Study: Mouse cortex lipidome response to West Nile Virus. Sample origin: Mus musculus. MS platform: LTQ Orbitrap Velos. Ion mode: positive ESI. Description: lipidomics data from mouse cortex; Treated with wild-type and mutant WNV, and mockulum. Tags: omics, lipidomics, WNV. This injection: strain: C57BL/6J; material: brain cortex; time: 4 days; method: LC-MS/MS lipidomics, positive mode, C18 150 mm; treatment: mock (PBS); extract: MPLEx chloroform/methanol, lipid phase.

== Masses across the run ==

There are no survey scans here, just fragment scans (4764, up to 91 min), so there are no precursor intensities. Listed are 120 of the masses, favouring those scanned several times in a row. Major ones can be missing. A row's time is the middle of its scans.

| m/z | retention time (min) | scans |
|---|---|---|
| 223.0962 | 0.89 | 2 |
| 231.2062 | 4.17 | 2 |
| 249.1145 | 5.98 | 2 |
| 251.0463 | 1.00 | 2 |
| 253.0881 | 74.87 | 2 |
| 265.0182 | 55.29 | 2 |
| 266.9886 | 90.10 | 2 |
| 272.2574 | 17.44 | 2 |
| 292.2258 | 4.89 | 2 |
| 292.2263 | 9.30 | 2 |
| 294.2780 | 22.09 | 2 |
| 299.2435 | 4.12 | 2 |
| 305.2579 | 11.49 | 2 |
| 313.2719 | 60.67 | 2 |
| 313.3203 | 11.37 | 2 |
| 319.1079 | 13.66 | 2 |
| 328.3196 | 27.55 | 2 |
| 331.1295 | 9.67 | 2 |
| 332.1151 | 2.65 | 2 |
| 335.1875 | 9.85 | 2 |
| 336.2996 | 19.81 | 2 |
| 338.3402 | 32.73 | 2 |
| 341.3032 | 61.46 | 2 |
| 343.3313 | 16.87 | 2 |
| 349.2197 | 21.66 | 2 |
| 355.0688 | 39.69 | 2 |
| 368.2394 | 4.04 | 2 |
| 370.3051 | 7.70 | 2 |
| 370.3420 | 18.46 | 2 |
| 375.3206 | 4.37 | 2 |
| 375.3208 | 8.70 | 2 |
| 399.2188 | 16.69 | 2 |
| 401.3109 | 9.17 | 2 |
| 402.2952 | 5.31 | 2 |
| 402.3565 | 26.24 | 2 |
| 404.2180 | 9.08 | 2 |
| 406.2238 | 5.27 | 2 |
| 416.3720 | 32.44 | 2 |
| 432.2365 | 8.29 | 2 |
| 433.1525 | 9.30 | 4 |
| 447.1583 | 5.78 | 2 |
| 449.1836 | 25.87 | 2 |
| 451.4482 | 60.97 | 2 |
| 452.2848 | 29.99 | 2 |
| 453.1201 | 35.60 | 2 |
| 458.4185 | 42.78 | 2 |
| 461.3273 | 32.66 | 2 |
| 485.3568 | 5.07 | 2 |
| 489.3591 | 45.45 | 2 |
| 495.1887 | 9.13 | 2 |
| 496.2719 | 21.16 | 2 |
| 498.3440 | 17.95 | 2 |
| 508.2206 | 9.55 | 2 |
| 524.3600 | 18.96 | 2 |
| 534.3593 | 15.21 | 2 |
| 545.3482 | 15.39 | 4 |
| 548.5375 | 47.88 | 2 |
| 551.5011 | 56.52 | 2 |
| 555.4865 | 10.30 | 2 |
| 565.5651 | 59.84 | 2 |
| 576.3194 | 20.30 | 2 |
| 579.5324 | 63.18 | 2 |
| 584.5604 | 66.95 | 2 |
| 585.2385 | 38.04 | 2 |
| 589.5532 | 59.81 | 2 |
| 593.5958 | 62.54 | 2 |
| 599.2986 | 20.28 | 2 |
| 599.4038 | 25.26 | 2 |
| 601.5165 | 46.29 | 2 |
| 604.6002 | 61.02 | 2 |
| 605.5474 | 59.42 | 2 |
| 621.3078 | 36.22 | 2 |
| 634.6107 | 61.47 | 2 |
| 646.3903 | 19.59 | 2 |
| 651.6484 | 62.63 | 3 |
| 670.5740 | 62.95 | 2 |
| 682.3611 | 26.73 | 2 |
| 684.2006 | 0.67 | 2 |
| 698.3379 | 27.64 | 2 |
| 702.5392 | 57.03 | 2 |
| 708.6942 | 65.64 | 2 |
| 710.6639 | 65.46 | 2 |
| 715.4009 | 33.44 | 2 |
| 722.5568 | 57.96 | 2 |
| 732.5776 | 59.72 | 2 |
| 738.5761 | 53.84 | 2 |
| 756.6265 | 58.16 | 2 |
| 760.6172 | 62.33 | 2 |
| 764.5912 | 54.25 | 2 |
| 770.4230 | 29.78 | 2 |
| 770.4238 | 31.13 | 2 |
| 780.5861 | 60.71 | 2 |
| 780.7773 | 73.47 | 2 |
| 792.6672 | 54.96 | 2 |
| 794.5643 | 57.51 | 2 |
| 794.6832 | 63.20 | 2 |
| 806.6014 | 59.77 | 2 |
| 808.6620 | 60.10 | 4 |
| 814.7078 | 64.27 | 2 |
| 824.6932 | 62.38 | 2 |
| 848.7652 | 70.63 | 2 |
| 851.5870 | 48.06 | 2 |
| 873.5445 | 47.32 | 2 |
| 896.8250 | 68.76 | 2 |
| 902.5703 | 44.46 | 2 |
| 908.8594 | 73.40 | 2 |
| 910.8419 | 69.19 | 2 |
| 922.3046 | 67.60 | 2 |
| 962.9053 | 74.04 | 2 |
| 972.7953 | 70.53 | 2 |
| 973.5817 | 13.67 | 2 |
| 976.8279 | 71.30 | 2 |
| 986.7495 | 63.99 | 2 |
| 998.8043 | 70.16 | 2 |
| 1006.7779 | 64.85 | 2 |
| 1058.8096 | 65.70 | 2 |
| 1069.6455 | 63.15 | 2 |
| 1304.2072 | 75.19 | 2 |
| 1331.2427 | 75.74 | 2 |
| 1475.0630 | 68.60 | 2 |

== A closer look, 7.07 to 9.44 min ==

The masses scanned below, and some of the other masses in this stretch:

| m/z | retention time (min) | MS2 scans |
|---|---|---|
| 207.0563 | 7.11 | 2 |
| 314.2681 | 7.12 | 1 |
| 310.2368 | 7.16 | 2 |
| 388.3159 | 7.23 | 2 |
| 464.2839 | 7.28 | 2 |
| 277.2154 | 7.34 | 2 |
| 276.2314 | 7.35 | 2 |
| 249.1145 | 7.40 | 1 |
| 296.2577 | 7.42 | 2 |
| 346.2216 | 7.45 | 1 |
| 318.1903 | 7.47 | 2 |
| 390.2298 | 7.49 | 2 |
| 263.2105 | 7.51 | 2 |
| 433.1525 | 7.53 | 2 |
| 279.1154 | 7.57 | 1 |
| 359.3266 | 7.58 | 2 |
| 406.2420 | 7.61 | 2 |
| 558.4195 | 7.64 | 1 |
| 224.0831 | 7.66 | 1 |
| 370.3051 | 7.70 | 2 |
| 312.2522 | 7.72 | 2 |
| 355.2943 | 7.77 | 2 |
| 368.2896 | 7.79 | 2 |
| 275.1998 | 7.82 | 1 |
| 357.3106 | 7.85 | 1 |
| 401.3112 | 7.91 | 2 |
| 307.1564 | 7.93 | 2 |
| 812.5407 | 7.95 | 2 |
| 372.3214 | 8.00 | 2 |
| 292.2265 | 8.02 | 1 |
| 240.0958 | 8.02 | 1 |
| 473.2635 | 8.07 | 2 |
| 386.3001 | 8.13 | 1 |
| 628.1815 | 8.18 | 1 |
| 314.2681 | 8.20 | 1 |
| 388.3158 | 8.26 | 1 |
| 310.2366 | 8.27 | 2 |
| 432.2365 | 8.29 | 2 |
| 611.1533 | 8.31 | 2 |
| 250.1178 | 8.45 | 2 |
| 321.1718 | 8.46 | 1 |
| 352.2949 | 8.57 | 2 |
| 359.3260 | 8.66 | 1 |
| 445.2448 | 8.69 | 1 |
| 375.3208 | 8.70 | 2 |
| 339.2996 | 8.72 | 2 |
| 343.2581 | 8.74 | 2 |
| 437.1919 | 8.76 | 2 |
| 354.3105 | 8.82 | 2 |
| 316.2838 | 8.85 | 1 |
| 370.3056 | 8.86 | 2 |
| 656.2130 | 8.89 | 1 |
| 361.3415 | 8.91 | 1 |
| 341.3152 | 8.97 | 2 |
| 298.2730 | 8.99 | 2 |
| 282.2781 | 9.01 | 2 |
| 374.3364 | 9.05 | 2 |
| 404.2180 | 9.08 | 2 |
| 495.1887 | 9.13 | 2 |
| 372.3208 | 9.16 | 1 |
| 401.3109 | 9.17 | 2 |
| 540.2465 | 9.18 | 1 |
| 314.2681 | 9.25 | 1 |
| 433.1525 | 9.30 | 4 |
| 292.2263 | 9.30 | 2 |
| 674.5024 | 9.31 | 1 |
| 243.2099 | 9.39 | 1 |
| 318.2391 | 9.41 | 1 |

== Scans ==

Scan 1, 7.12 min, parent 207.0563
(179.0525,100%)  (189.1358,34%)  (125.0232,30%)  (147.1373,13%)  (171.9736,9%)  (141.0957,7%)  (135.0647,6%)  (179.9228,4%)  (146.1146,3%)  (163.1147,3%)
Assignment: Ion formula C12H12ClO+; adduct and structure open. A better scan would help confirm this. Some main peaks are unassigned, so the spectrum may be mixed.

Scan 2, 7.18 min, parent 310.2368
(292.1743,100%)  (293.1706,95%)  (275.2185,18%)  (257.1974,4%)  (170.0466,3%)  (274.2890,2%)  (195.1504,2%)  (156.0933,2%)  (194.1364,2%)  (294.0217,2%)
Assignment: Best ion formula, uncertain: C18H32NO3+. This ion alone may not settle the call. Some main peaks are unassigned, so the spectrum may be mixed.

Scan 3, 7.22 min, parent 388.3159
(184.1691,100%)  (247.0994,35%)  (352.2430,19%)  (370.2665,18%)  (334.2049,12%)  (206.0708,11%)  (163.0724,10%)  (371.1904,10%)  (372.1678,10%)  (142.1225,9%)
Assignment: Small ions: 142.1225 C8H16NO+.

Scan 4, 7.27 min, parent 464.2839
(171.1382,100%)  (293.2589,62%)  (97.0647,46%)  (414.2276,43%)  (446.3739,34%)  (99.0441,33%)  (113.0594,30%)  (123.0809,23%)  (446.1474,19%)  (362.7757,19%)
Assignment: Small ions: 171.1382 C10H19O2+, 123.0809 C8H11O+, 113.0594 C6H9O2+, 99.0441 C5H7O2+, 97.0647 C6H9O+.

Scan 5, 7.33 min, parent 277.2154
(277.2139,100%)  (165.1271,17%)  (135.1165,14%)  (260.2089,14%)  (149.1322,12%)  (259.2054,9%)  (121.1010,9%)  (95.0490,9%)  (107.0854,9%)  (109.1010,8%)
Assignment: Precursor loses H2O to 259.2054. Small ions: 165.1271 C11H17O+, 149.1322 C11H17+, 135.1165 C10H15+, 121.1010 C9H13+, 109.1010 C8H13+, 107.0854 C8H11+, 95.0490 C6H7O+.

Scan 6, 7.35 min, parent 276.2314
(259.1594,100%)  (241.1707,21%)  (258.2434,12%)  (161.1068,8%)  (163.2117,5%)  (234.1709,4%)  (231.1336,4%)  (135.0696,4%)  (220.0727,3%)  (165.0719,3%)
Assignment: Ion formula C18H30NO+; adduct and structure open. A better scan would help confirm this. Some main peaks are unassigned, so the spectrum may be mixed.

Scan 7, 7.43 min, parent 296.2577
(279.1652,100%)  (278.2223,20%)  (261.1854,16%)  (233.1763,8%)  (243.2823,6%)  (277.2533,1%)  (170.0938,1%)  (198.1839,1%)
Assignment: Ion formula C18H34NO2+; adduct and structure open. A better scan would help confirm this. Some main peaks are unassigned, so the spectrum may be mixed.

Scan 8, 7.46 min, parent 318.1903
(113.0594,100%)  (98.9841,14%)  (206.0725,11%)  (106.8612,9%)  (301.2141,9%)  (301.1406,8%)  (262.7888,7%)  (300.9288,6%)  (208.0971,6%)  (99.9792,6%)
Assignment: Best ion formula, uncertain: C15H28NO6+. A better scan would help confirm this. Confidence 0.69.
Peaks: 113.0594 C6H9O2+

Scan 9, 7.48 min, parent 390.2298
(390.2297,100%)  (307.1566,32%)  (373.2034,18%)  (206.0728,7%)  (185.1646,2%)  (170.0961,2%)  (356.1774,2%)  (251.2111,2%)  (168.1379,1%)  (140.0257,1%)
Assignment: Precursor loses NH3 to 373.2034. Small ions: 170.0961 C12H12N+. Formula candidates: C22H33ClN3O+, score 0.22.

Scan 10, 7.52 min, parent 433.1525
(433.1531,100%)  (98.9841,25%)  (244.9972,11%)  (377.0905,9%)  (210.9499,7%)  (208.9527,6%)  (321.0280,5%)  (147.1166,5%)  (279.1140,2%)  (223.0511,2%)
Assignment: Precursor loses C4H8 to 377.0905. Small ions: 147.1166 C11H15+.

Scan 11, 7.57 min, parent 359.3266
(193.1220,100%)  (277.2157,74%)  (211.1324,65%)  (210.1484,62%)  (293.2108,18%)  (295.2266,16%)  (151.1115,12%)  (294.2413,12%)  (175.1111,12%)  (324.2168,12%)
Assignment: Small ions: 151.1115 C10H15O+.

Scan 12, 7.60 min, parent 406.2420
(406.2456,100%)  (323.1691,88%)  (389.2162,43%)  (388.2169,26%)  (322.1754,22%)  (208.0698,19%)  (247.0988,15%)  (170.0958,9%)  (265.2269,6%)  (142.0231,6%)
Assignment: Precursor loses NH3 to 389.2162. Small ions: 170.0958 C12H12N+.

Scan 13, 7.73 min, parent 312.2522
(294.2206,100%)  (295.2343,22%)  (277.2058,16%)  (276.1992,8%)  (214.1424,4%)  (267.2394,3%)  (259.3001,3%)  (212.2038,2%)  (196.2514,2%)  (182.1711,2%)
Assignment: Ion formula C18H34NO3+; adduct and structure open. A better scan would help confirm this.

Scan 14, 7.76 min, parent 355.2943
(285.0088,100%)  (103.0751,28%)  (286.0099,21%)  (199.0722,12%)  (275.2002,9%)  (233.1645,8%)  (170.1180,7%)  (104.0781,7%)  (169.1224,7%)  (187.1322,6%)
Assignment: Reads as siloxane background ion. Confidence 0.95.

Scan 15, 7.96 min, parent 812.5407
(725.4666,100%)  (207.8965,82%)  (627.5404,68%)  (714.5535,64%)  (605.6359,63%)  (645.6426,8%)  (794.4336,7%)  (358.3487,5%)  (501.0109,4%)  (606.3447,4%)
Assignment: Best ion formula, uncertain: C44H79NO10P+.

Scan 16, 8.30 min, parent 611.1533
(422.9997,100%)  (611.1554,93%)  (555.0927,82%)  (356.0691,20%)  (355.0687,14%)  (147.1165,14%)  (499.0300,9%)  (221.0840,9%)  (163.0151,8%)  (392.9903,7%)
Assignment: Precursor loses C4H8 to 555.0927. Small ions: 147.1165 C11H15+.

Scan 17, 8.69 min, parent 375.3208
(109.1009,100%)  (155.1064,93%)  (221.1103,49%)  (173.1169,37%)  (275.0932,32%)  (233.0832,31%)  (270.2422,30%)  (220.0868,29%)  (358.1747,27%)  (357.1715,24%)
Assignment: Small ions: 173.1169 C9H17O3+, 155.1064 C9H15O2+, 109.1009 C8H13+.

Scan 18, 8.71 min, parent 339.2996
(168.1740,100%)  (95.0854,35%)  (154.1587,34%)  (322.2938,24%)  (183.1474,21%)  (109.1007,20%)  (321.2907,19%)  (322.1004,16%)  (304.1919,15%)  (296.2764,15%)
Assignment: Best ion formula, uncertain: C20H39N2O2+. Confidence 0.84.
Chance of each structure for C20H35NO2 [M+NH4]+: 0.26 rosiptor, C=C1CCC2C(CN)C(C3(C)CCC(O)CC3CO)CCC12C; 0.05 N-hydroxyicosa-8,11,14-trienamide, CCCCCC=CCC=CCC=CCCCCCCC(=O)NO; 0.69 other
Peaks: 321.2907 C20H37N2O+ loss of H2O; 168.1740 C11H22N+ loss of C9H17NO2; 154.1587 C10H20N+ loss of C10H19NO2; 109.1007 C8H13+; 95.0854 C7H11+

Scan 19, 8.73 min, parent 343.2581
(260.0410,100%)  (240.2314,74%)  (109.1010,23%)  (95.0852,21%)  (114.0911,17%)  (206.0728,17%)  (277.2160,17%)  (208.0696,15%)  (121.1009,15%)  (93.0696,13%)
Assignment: Small ions: 121.1009 C9H13+, 114.0911 C6H12NO+, 109.1010 C8H13+, 95.0852 C7H11+, 93.0696 C7H9+.

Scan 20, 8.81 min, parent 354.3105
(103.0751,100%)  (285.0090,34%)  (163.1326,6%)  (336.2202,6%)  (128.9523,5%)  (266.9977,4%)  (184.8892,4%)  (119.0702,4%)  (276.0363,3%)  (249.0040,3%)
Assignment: Reads as siloxane background ion. A better scan would help confirm this. Confidence 0.93.

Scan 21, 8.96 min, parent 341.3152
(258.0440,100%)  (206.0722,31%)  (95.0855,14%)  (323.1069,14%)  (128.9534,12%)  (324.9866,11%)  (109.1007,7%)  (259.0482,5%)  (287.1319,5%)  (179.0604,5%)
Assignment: Small ions: 109.1007 C8H13+, 95.0855 C7H11+.

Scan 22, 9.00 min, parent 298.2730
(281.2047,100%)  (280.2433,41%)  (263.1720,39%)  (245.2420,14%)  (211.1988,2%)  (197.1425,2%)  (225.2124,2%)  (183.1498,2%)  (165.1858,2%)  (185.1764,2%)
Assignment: Best ion formula, uncertain: C18H36NO2+. A better scan would help confirm this. Some main peaks are unassigned, so the spectrum may be mixed.

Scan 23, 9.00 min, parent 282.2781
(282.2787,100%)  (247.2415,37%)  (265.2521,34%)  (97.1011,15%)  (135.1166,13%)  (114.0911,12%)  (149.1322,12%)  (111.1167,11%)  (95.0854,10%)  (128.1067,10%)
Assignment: A weak lead: FA 18:1 amide, C18H35NO, [M+H]+. Confidence 0.50.
Peaks: 282.2787 C18H36NO+ precursor; 265.2521 C18H33O+ loss of NH3; 247.2415 C18H31+ loss of H2O + NH3; 149.1322 C11H17+; 135.1166 C10H15+; 128.1067 C7H14NO+ loss of C11H22; 114.0911 C6H12NO+ loss of C12H24; 111.1167 C8H15+ loss of C10H21NO; 97.1011 C7H13+ loss of C11H23NO; 95.0854 C7H11+ loss of C11H25NO

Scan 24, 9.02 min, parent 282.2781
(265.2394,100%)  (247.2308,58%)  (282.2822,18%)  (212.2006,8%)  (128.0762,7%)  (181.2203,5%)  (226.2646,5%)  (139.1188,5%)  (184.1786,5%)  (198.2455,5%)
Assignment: Ion formula C18H36NO+; adduct and structure open.

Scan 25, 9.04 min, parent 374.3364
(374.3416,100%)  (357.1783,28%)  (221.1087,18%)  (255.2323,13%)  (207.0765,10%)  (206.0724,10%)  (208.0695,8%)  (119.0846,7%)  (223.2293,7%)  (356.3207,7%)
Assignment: Small ions: 119.0846 C9H11+.

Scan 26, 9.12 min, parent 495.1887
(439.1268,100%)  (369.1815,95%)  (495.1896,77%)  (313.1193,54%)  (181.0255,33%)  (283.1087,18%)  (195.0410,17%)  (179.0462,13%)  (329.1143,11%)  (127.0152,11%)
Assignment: Precursor loses C4H8 to 439.1268. Formula candidates: C21H37O9P2+, score 0.66. The first would be C21H36O9P2 as [M+H]+. Under C21H37O9P2+: assigned ions: 439.1268 C17H29O9P2+, 369.1815 C19H30O5P+, 329.1143 C15H22O6P+, 313.1193 C15H22O5P+, 283.1087 C14H20O4P+, 195.0410 C6H12O5P+, 181.0255 C5H10O5P+, 179.0462 C6H12O4P+, 127.0152 C2H8O4P+.

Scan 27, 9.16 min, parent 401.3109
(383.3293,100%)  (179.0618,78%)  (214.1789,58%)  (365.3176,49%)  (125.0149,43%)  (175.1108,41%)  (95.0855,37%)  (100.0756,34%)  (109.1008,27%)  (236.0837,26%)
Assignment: Small ions: 109.1008 C8H13+, 100.0756 C5H10NO+, 95.0855 C7H11+.

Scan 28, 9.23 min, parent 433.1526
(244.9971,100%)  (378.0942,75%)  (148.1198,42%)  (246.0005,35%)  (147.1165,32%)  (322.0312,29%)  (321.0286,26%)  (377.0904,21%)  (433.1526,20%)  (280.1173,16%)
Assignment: Precursor loses C4H8 to 377.0904. Small ions: 147.1165 C11H15+.

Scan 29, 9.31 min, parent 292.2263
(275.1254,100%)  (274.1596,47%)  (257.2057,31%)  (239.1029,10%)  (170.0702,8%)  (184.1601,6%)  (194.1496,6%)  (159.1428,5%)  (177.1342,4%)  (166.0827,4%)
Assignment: Ion formula C18H30NO2+; adduct and structure open. A better scan would help confirm this. Some main peaks are unassigned, so the spectrum may be mixed.

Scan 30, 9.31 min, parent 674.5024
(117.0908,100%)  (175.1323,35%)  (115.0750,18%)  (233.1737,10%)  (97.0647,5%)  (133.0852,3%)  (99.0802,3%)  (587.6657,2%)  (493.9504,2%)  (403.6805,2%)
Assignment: [M+NH4]+ of C33H68O12; best candidate, uncertain: PPG (11), CC(O)COC(C)COC(C)COC(C)COC(C)COC(C)COC(C)COC(C)COC(C)COC(C)COC(C)CO. Confidence 0.70. Likely class: Organooxygen compounds.
Chance of each structure for C33H68O12 [M+NH4]+: 0.70 PPG (11), CC(O)COC(C)COC(C)COC(C)COC(C)COC(C)COC(C)COC(C)COC(C)COC(C)COC(C)CO; 0.30 other
Peaks: 233.1737 C12H25O4+; 175.1323 C9H19O3+; 117.0908 C6H13O2+; 115.0750 C6H11O2+; 97.0647 C6H9O+

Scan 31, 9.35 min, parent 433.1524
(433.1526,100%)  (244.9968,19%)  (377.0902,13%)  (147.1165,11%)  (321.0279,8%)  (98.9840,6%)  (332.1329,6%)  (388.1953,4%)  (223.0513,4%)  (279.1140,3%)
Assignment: Precursor loses C4H8 to 377.0902. Small ions: 147.1165 C11H15+. Formula candidates: C24H27NaO4P+, score 0.11.

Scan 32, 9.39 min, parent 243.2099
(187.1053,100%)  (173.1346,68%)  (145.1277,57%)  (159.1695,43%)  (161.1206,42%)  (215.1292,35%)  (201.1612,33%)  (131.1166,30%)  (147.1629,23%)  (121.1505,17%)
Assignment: Ion formula C18H27+; adduct and structure open. A better scan would help confirm this. Some main peaks are unassigned, so the spectrum may be mixed.

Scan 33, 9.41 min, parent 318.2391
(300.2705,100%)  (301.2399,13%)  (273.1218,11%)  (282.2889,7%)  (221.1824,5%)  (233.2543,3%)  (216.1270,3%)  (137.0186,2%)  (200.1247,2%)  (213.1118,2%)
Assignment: Ion formula C18H33NNaO2+; adduct and structure open. This ion alone may not settle the call.

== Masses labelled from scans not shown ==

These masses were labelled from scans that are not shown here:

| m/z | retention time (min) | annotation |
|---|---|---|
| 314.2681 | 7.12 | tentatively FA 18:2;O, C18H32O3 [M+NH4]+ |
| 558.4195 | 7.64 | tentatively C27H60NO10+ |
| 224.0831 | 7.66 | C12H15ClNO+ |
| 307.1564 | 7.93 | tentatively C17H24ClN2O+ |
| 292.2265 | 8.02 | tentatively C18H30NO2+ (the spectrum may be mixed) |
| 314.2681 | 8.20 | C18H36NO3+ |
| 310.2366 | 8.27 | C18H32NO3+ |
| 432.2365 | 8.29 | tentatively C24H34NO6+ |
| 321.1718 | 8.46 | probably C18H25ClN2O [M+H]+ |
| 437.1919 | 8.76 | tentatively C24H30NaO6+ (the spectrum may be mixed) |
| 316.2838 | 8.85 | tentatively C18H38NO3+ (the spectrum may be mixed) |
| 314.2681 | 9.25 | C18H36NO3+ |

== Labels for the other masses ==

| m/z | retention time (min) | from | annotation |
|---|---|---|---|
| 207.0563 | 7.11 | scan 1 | probably C12H12ClO+ (the spectrum may be mixed) |
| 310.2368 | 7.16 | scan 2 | tentatively C18H32NO3+ (the spectrum may be mixed) |
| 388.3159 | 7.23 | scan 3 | not assigned |
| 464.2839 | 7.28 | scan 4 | not assigned |
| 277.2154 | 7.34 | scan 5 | not assigned |
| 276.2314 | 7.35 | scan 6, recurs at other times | probably C18H30NO+ (the spectrum may be mixed) (perhaps background, or a peak's tail) |
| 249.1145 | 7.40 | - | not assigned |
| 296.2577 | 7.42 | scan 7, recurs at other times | probably C18H34NO2+ (the spectrum may be mixed) (perhaps background, or a peak's tail) |
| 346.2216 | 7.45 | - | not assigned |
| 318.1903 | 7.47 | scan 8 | tentatively C15H28NO6+ |
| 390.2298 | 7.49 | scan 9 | not assigned |
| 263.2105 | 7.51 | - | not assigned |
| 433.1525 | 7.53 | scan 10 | not assigned |
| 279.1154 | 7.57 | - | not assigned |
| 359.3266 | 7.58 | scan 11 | not assigned |
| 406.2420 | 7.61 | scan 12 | not assigned |
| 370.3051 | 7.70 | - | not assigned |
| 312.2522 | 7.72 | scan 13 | probably C18H34NO3+ |
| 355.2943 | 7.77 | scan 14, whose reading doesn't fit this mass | not assigned |
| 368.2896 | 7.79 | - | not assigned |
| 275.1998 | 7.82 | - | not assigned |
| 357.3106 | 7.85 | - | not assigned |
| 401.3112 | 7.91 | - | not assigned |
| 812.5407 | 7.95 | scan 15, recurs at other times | tentatively C44H79NO10P+ (perhaps background, or a peak's tail) |
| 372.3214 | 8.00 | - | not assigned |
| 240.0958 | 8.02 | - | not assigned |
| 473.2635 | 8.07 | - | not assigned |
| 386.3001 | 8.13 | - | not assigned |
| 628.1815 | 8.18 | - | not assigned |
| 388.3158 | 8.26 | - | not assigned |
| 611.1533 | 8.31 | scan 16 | not assigned |
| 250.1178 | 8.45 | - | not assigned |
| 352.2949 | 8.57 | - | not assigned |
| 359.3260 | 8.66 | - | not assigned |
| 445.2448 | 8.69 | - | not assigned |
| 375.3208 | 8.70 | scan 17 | not assigned |
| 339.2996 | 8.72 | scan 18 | tentatively C20H39N2O2+ |
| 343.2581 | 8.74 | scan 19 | not assigned |
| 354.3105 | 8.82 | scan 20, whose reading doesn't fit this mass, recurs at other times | not assigned (perhaps background, or a peak's tail) |
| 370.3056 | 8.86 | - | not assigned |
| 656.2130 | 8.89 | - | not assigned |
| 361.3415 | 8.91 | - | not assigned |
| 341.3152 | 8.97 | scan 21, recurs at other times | not assigned (perhaps background, or a peak's tail) |
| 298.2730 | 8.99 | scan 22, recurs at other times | tentatively C18H36NO2+ (the spectrum may be mixed) (perhaps background, or a peak's tail) |
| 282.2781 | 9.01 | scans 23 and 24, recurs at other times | tentatively FA 18:1 amide, C18H35NO [M+H]+, usually a lab contaminant (perhaps background, or a peak's tail) |
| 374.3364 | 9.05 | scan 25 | not assigned |
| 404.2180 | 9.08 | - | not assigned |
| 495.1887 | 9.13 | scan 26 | not assigned |
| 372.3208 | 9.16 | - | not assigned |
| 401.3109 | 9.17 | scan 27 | not assigned |
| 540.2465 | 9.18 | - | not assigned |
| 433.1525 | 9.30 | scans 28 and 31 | not assigned |
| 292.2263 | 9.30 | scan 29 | probably C18H30NO2+ (the spectrum may be mixed) |
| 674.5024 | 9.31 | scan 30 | tentatively PPG (11), C33H68O12 [M+NH4]+, usually a lab contaminant |
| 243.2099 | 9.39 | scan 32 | probably C18H27+ (the spectrum may be mixed) |
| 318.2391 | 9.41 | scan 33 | probably C18H33NNaO2+ |